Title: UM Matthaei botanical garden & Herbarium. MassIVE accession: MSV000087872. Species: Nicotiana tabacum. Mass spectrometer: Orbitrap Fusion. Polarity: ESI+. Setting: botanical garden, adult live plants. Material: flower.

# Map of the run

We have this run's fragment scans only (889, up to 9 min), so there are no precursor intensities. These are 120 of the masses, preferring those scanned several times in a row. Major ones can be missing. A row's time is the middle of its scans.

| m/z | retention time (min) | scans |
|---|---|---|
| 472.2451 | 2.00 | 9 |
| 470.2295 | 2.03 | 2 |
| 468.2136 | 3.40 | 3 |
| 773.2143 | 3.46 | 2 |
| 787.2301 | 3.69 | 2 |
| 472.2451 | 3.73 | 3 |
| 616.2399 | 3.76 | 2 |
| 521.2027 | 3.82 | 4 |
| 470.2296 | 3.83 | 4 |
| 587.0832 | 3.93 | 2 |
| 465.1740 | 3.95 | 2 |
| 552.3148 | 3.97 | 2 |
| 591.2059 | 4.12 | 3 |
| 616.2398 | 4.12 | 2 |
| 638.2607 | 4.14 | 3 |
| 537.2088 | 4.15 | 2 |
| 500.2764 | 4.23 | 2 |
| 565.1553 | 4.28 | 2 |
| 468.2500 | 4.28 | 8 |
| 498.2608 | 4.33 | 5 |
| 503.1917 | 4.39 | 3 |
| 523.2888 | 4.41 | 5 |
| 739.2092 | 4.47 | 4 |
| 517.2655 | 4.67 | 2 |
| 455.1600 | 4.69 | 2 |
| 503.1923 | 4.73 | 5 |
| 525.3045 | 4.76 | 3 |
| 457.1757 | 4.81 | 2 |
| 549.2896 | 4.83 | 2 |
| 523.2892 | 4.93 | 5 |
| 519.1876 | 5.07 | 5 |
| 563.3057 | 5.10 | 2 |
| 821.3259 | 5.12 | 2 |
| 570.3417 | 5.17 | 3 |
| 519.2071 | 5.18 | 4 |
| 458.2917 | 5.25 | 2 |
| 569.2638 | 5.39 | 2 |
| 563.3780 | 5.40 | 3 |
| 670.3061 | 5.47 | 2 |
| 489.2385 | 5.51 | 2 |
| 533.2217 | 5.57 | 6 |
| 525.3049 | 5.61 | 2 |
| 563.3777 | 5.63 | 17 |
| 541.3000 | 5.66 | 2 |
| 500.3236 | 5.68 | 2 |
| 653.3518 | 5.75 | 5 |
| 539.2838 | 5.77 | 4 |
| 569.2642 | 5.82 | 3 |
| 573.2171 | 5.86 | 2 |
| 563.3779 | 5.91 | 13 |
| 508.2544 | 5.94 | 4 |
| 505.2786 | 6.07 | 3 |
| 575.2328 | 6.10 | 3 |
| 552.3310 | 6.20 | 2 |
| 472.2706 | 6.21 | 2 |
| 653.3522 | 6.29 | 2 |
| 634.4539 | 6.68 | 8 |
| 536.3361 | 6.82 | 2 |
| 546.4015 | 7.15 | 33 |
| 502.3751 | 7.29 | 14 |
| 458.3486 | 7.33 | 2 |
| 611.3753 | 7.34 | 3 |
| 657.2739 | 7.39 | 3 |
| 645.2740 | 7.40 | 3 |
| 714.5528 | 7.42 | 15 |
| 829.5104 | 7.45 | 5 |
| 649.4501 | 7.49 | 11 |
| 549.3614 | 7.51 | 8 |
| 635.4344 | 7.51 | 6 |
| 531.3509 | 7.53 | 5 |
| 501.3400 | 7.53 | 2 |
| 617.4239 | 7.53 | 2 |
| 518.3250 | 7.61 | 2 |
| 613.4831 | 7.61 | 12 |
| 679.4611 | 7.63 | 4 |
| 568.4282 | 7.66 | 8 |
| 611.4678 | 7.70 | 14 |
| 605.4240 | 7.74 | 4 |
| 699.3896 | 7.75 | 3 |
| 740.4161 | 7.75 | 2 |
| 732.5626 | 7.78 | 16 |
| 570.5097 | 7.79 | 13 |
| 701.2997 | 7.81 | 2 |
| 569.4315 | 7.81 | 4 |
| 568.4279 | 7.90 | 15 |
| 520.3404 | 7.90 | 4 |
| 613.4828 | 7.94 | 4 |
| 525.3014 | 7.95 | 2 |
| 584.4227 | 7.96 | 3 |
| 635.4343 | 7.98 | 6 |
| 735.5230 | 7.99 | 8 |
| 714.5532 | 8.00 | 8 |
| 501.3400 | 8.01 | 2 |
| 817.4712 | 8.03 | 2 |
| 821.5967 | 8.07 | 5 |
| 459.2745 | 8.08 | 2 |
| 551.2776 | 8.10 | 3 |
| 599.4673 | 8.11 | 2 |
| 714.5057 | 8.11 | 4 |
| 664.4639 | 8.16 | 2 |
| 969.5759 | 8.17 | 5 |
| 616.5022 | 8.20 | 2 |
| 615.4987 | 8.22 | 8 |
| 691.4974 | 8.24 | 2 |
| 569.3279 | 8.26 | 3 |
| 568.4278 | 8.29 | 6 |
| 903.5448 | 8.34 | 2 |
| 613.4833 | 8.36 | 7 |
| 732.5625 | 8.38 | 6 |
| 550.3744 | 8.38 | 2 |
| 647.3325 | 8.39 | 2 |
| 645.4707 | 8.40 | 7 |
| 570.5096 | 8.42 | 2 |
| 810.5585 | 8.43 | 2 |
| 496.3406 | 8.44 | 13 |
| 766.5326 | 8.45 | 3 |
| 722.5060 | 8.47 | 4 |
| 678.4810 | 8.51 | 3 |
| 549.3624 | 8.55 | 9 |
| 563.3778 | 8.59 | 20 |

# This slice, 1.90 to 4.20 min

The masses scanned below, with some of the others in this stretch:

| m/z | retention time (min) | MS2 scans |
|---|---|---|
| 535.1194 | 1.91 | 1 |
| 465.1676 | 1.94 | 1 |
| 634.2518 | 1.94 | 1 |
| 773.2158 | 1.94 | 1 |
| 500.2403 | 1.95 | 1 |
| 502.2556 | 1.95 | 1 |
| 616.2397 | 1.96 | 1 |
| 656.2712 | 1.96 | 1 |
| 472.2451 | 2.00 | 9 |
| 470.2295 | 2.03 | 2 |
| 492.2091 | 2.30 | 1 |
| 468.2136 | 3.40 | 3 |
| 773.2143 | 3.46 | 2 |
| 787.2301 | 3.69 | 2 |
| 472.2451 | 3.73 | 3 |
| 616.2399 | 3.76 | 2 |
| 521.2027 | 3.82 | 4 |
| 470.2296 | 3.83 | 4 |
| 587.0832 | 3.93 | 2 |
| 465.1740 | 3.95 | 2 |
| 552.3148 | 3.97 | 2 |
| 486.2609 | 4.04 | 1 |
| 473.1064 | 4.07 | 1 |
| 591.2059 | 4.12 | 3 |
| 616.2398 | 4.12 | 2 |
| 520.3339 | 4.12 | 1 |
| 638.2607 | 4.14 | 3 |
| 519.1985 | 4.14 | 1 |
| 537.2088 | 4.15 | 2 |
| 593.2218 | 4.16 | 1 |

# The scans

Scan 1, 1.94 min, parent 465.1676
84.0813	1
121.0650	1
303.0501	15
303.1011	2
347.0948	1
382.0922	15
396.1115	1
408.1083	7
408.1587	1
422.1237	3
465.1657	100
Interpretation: Ion C25H25N2O7+, likely [M+H]+ of C25H24N2O7; structure open. A better scan would help confirm this.
Assigned peaks: 465.1657: precursor; 422.1237: C23H20NO7+ (loss of C2H5N); 408.1083: C22H18NO7+ (loss of C3H7N); 382.0922: C20H16NO7+ (loss of C5H9N); 303.1011: C20H15O3+; 303.0501: C15H11O7+; 121.0650: C8H9O+; 84.0813: C5H10N+

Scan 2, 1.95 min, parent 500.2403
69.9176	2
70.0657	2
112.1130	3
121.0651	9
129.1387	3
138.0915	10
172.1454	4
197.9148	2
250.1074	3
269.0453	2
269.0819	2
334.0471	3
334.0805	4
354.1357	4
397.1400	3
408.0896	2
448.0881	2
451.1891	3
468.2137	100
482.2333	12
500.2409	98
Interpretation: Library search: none. Tentative formulas, best first: C26H34N3O7+, score 0.64. If right, neutral C26H33N3O7, [M+H]+. Under C26H34N3O7+: peaks explained: 468.2137 C25H30N3O6+, 354.1357 C20H20NO5+, 172.1454 C8H18N3O+, 138.0915 C8H12NO+, 121.0651 C8H9O+. Losses from the precursor: CH4O to 468.2137.

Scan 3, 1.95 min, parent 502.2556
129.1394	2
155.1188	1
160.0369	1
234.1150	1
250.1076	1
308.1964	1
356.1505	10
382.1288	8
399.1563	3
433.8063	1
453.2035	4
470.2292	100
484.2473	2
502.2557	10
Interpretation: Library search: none. Tentative formulas, best first: C26H36N3O7+, score 0.39. Losses from the precursor: CH4O to 470.2292.

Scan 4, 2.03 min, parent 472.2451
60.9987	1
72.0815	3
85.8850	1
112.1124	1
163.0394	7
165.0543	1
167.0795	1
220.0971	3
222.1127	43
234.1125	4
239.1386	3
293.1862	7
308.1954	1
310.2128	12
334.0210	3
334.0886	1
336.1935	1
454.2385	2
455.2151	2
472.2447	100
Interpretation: [M+H]+ of C25H33N3O6; a weak lead is O=C(C=Cc1ccc(O)c(O)c1)NCCCCNCCCNC(=O)CCc1ccc(O)c(O)c1 or something close to it. Likely class: Phenols.
Assigned peaks: 472.2447: precursor; 310.2128: C16H28N3O3+; 293.1862: C16H25N2O3+; 239.1386: C12H19N2O3+; 234.1125: C13H16NO3+; 222.1127: C12H16NO3+; 220.0971: C12H14NO3+; 163.0394: C9H7O3+; 72.0815: C4H10N+
Ranked candidates for C25H33N3O6 [M+H]+: O=C(C=Cc1ccc(O)c(O)c1)NCCCCNCCCNC(=O)CCc1ccc(O)c(O)c1 (42%); NCCCCN(CCCNC(=O)CCc1ccc(O)c(O)c1)C(=O)C=Cc1ccc(O)c(O)c1 (in silico) (3%); other (55%)

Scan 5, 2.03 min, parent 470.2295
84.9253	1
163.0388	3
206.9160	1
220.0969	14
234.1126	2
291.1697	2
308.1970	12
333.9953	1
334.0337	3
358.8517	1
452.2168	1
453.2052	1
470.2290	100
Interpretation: Composition C25H32N3O6+; not identified further.
Assigned peaks: 470.2290: precursor; 453.2052: C25H29N2O6+ (loss of NH3); 308.1970: C16H26N3O3+; 234.1126: C13H16NO3+; 220.0969: C12H14NO3+; 163.0388: C9H7O3+

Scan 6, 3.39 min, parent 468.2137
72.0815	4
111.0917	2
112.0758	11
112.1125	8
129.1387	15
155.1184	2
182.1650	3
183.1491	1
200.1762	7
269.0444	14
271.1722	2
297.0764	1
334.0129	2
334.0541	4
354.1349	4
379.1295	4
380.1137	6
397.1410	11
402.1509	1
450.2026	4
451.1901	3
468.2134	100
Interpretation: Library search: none. Tentative formulas, best first: C25H30N3O6+, score 0.87. If right, neutral C25H29N3O6, [M+H]+. Under C25H30N3O6+: assigned ions: 450.2026 C25H28N3O5+, 397.1410 C21H21N2O6+, 380.1137 C21H18NO6+, 379.1295 C21H19N2O5+, 354.1349 C20H20NO5+, 297.0764 C17H13O5+, 269.0444 C15H9O5+, 200.1762 C10H22N3O+, 183.1491 C10H19N2O+, 182.1650 C10H20N3+, 155.1184 C8H15N2O+, 129.1387 C7H17N2+, 112.1125 C7H14N+, 112.0758 C6H10NO+, 111.0917 C6H11N2+, 72.0815 C4H10N+. Losses from the precursor: H2O to 450.2026.

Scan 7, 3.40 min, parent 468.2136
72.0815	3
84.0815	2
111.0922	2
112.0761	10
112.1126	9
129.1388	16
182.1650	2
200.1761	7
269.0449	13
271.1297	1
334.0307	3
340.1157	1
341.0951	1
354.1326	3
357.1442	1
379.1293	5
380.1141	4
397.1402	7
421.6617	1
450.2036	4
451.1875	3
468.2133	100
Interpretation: Best formula C25H29N3O6 as [M+H]+; not identified further.
Assigned peaks: 468.2133: precursor; 451.1875: C25H27N2O6+ (loss of NH3); 450.2036: C25H28N3O5+ (loss of H2O); 397.1402: C21H21N2O6+ (loss of C4H9N); 380.1141: C21H18NO6+ (loss of C4H12N2); 379.1293: C21H19N2O5+ (loss of C4H11NO); 357.1442: C19H21N2O5+; 271.1297: C12H19N2O5+; 269.0449: C15H9O5+; 200.1761: C10H22N3O+; 182.1650: C10H20N3+; 129.1388: C7H17N2+; 112.1126: C7H14N+; 112.0761: C6H10NO+; 111.0922: C6H11N2+; 84.0815: C5H10N+; 72.0815: C4H10N+

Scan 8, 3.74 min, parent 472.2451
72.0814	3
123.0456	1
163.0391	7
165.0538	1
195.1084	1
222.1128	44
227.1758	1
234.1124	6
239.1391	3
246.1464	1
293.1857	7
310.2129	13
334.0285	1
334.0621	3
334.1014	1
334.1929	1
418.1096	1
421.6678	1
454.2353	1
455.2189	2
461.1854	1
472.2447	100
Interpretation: [M+H]+ of C25H33N3O6; a weak lead is O=C(C=Cc1ccc(O)c(O)c1)NCCCCNCCCNC(=O)CCc1ccc(O)c(O)c1 or something close to it. Likely class: Phenols.
Assigned peaks: 472.2447: precursor; 310.2129: C16H28N3O3+; 293.1857: C16H25N2O3+; 239.1391: C12H19N2O3+; 234.1124: C13H16NO3+; 222.1128: C12H16NO3+; 163.0391: C9H7O3+; 72.0814: C4H10N+
Ranked candidates for C25H33N3O6 [M+H]+: O=C(C=Cc1ccc(O)c(O)c1)NCCCCNCCCNC(=O)CCc1ccc(O)c(O)c1 (36%); NCCCCN(CCCNC(=O)CCc1ccc(O)c(O)c1)C(=O)C=Cc1ccc(O)c(O)c1 (in silico) (3%); other (61%)

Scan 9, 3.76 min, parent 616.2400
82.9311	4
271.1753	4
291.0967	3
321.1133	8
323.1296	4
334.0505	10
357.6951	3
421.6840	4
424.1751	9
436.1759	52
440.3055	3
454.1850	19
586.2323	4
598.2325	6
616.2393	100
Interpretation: Ion formula probably C31H38NO12+.
Assigned peaks: 616.2393: precursor; 598.2325: C31H36NO11+ (loss of H2O); 586.2323: C30H36NO11+ (loss of CH2O); 454.1850: C22H30O10+•; 436.1759: C25H26NO6+; 424.1751: C24H26NO6+; 323.1296: C20H19O4+; 321.1133: C20H17O4+

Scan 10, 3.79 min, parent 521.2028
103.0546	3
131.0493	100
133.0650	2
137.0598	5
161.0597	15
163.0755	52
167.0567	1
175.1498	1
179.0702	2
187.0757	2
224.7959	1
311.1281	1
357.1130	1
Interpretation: Composition C26H33O11+; not identified further.
Assigned peaks: 163.0755: C10H11O2+; 161.0597: C10H9O2+; 137.0598: C8H9O2+; 131.0493: C9H7O+

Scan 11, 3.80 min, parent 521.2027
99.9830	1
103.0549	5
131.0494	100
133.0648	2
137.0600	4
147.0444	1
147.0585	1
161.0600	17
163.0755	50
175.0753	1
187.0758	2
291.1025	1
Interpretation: Composition C26H33O11+; not identified further.
Assigned peaks: 163.0755: C10H11O2+; 161.0600: C10H9O2+; 131.0494: C9H7O+; 103.0549: C8H7+

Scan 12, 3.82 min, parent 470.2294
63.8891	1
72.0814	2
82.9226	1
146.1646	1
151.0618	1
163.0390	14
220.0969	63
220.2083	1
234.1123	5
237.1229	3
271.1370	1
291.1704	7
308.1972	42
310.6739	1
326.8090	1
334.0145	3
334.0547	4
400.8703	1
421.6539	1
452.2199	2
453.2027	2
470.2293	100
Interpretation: [M+H]+ of C25H31N3O6; a weak lead is NCCCN(CCCCNC(=O)C=Cc1ccc(O)c(O)c1)C(=O)C=Cc1ccc(O)c(O)c1 or something close to it.
Assigned peaks: 470.2293: precursor; 308.1972: C16H26N3O3+; 291.1704: C16H23N2O3+; 237.1229: C12H17N2O3+; 234.1123: C13H16NO3+; 220.0969: C12H14NO3+; 163.0390: C9H7O3+

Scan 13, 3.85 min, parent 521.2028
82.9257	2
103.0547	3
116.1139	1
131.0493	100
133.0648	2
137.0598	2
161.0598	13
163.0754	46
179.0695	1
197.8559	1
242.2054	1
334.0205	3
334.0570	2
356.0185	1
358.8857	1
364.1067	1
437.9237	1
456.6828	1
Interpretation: Composition C26H33O11+; not identified further.
Assigned peaks: 163.0754: C10H11O2+; 161.0598: C10H9O2+; 131.0493: C9H7O+

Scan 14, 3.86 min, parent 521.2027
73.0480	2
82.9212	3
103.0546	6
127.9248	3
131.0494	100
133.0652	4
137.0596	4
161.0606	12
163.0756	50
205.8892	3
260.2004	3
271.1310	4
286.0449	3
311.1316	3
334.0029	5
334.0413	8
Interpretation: Composition C26H33O11+; not identified further.
Assigned peaks: 163.0756: C10H11O2+; 161.0606: C10H9O2+; 133.0652: C9H9O+; 131.0494: C9H7O+; 103.0546: C8H7+

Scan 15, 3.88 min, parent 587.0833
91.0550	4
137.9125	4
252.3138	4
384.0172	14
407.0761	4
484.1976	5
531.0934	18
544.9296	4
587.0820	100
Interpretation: Ion formula probably C30H19O13+. A better scan would help confirm this.

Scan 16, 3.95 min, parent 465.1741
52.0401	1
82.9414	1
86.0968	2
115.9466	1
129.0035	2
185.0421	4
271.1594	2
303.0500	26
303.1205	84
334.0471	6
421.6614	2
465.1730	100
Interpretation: Ion formula probably C21H30NaO10+. A better scan would help confirm this.
Assigned peaks: 465.1730: precursor; 303.1205: C15H20NaO5+; 185.0421: C6H10NaO5+

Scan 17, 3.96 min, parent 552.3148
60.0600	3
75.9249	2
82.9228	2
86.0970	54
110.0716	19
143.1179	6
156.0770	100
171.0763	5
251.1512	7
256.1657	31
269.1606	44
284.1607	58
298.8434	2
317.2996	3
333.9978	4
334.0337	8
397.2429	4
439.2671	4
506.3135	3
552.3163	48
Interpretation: Ion C25H42N7O7+, likely [M+H]+ of C25H41N7O7; structure open. Likely class: Polypeptides.
Assigned peaks: 552.3163: precursor; 397.2429: C14H33N6O7+; 284.1607: C13H22N3O4+; 256.1657: C12H22N3O3+; 251.1512: C12H19N4O2+; 171.0763: C7H11N2O3+; 156.0770: C6H10N3O2+; 143.1179: C7H15N2O+; 110.0716: C5H8N3+; 86.0970: C5H12N+

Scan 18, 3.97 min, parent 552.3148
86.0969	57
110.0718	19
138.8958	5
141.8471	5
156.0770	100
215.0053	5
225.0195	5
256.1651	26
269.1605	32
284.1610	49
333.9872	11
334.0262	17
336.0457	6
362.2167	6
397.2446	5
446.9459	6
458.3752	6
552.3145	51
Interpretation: Ion C25H42N7O7+, likely [M+H]+ of C25H41N7O7; structure open. Likely class: Polypeptides.
Assigned peaks: 552.3145: precursor; 397.2446: C19H33N4O5+; 284.1610: C13H22N3O4+; 215.0053: C5H3N4O6+; 156.0770: C6H10N3O2+; 110.0718: C5H8N3+; 86.0969: C5H12N+

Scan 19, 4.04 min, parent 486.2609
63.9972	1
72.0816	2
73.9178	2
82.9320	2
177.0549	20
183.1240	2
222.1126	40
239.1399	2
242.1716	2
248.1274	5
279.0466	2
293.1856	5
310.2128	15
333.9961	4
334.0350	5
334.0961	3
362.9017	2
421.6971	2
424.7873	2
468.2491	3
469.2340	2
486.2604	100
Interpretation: Ion C26H36N3O6+, likely [M+H]+ of C26H35N3O6; structure open. Likely class: Phenols.
Assigned peaks: 486.2604: precursor; 469.2340: C26H33N2O6+ (loss of NH3); 468.2491: C26H34N3O5+ (loss of H2O); 310.2128: C16H28N3O3+; 293.1856: C16H25N2O3+; 239.1399: C12H19N2O3+; 222.1126: C12H16NO3+; 177.0549: C10H9O3+; 72.0816: C4H10N+
Ranked candidates for C26H35N3O6 [M+H]+: COc1cc(C=CC(=O)NCCCCNCCCNC(=O)CCc2ccc(O)c(O)c2)ccc1O (in silico) (17%); COc1cc(C=CC(=O)NCCCNCCCCNC(=O)CCc2ccc(O)c(O)c2)ccc1O (in silico) (6%); other (77%)

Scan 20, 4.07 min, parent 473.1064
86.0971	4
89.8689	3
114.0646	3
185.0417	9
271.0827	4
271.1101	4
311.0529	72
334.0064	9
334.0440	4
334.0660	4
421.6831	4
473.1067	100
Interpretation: Ion formula probably C21H22NaO11+.
Assigned peaks: 473.1067: precursor; 311.0529: C15H12NaO6+; 271.1101: C18H16NaO+; 271.0827: C12H15O7+; 185.0417: C6H10NaO5+

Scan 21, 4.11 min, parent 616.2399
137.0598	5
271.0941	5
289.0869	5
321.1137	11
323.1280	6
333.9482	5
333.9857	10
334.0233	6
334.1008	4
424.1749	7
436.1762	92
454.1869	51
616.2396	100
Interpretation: Ion formula probably C31H38NO12+.
Assigned peaks: 616.2396: precursor; 454.1869: C25H28NO7+; 436.1762: C25H26NO6+; 424.1749: C24H26NO6+; 323.1280: C20H19O4+; 321.1137: C20H17O4+; 289.0869: C19H13O3+; 137.0598: C8H9O2+

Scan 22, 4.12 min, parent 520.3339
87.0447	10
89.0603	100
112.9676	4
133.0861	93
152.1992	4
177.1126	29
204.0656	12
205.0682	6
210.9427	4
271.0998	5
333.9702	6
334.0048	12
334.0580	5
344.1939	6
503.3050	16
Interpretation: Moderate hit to undecaethylene glycol, OCCOCCOCCOCCOCCOCCOCCOCCOCCOCCOCCO; C22H46O12 as [M+NH4]+. The formula is firmer than the structure. Class: Organic oxygen compounds / Organooxygen compounds.
Assigned peaks: 177.1126: C8H17O4+; 133.0861: C6H13O3+; 89.0603: C4H9O2+; 87.0447: C4H7O2+

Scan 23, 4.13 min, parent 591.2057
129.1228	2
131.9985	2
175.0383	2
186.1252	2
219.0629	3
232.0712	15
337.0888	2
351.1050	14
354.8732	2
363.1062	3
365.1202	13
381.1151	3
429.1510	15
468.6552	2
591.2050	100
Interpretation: [M+Na]+ of C27H36O13; a weak lead is Citrusin B, COc1cc(C(O)C(CO)Oc2c(OC)cc(C=CCO)cc2OC)ccc1OC1OC(CO)C(O)C(O)C1O or something close to it. Likely class: Lignan glycosides.
Assigned peaks: 591.2050: precursor; 381.1151: C16H22NaO9+; 365.1202: C16H22NaO8+; 363.1062: C16H20NaO8+; 351.1050: C15H20NaO8+; 337.0888: C14H18NaO8+; 232.0712: C11H13NaO4+•; 219.0629: C10H12NaO4+

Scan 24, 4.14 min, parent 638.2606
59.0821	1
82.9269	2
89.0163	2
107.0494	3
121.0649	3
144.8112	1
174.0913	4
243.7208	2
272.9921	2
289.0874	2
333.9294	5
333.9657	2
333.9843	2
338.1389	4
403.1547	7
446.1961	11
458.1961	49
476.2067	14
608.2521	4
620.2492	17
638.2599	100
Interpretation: Ion formula probably C34H40NO11+.
Assigned peaks: 638.2599: precursor; 620.2492: C34H38NO10+ (loss of H2O); 608.2521: C33H38NO10+ (loss of CH2O); 476.2067: C28H30NO6+; 458.1961: C28H28NO5+; 446.1961: C27H28NO5+; 403.1547: C25H23O5+; 338.1389: C20H20NO4+; 174.0913: C11H12NO+; 121.0649: C8H9O+; 107.0494: C7H7O+

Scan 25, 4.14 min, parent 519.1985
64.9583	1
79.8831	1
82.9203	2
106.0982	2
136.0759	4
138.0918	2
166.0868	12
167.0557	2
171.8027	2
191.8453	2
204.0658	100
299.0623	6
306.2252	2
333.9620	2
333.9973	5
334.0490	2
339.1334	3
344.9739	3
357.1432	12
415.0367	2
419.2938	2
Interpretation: Ion formula probably C25H31N2O10+. This ion alone may not settle the call.
Assigned peaks: 357.1432: C16H23NO8+•; 204.0658: C11H10NO3+; 166.0868: C9H12NO2+

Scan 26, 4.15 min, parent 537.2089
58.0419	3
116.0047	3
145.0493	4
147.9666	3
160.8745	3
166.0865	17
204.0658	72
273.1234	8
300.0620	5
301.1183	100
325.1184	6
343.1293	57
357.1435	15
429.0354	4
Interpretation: Ion formula probably C25H33N2O11+.
Assigned peaks: 357.1435: C16H23NO8+•; 343.1293: C18H19N2O5+; 325.1184: C18H17N2O4+; 301.1183: C16H17N2O4+; 273.1234: C15H17N2O3+; 204.0658: C11H10NO3+; 166.0865: C9H12NO2+

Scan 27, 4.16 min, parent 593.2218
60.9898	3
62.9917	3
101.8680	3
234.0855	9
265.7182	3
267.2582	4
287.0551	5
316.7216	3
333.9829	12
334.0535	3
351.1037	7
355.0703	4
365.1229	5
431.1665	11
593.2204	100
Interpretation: Ion formula probably C27H38NaO13+.

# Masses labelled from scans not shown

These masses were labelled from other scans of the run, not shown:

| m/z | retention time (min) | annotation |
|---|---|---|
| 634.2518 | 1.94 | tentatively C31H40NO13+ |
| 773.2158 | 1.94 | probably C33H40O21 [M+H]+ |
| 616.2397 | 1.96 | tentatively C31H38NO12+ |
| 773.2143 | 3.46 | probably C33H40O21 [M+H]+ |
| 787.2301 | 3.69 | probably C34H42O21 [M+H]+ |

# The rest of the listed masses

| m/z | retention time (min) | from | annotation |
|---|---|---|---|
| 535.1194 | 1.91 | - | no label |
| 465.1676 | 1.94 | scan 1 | probably C25H24N2O7 [M+H]+ |
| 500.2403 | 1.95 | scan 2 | no label |
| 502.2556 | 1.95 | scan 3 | no label |
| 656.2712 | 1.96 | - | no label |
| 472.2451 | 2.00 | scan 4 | tentatively O=C(C=Cc1ccc(O)c(O)c1)NCCCCNCCCNC(=O)CCc1ccc(O)c(O)c1 or an isomer, C25H33N3O6 [M+H]+ |
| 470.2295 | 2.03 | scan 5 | C25H32N3O6+ |
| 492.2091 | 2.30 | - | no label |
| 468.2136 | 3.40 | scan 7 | probably C25H29N3O6 [M+H]+ |
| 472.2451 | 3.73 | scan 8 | tentatively O=C(C=Cc1ccc(O)c(O)c1)NCCCCNCCCNC(=O)CCc1ccc(O)c(O)c1 or an isomer, C25H33N3O6 [M+H]+ |
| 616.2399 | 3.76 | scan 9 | tentatively C31H38NO12+ |
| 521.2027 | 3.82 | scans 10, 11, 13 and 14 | C26H33O11+ |
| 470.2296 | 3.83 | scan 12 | tentatively NCCCN(CCCCNC(=O)C=Cc1ccc(O)c(O)c1)C(=O)C=Cc1ccc(O)c(O)c1 or an isomer, C25H31N3O6 [M+H]+ |
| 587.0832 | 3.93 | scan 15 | tentatively C30H19O13+ |
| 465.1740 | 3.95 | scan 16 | tentatively C21H30NaO10+ |
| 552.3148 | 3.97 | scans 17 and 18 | probably C25H41N7O7 [M+H]+ |
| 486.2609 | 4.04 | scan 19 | probably C26H35N3O6 [M+H]+ |
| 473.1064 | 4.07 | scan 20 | tentatively C21H22NaO11+ |
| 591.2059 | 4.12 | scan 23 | tentatively Citrusin B or an isomer, C27H36O13 [M+Na]+ |
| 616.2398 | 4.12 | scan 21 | tentatively C31H38NO12+ |
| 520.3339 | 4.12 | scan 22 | tentatively undecaethylene glycol or an isomer, C22H46O12 [M+NH4]+, usually a lab contaminant |
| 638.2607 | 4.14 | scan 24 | tentatively C34H40NO11+ |
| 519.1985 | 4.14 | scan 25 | tentatively C25H31N2O10+ |
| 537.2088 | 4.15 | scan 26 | tentatively C25H33N2O11+ |
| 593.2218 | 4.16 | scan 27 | tentatively C27H38NaO13+ |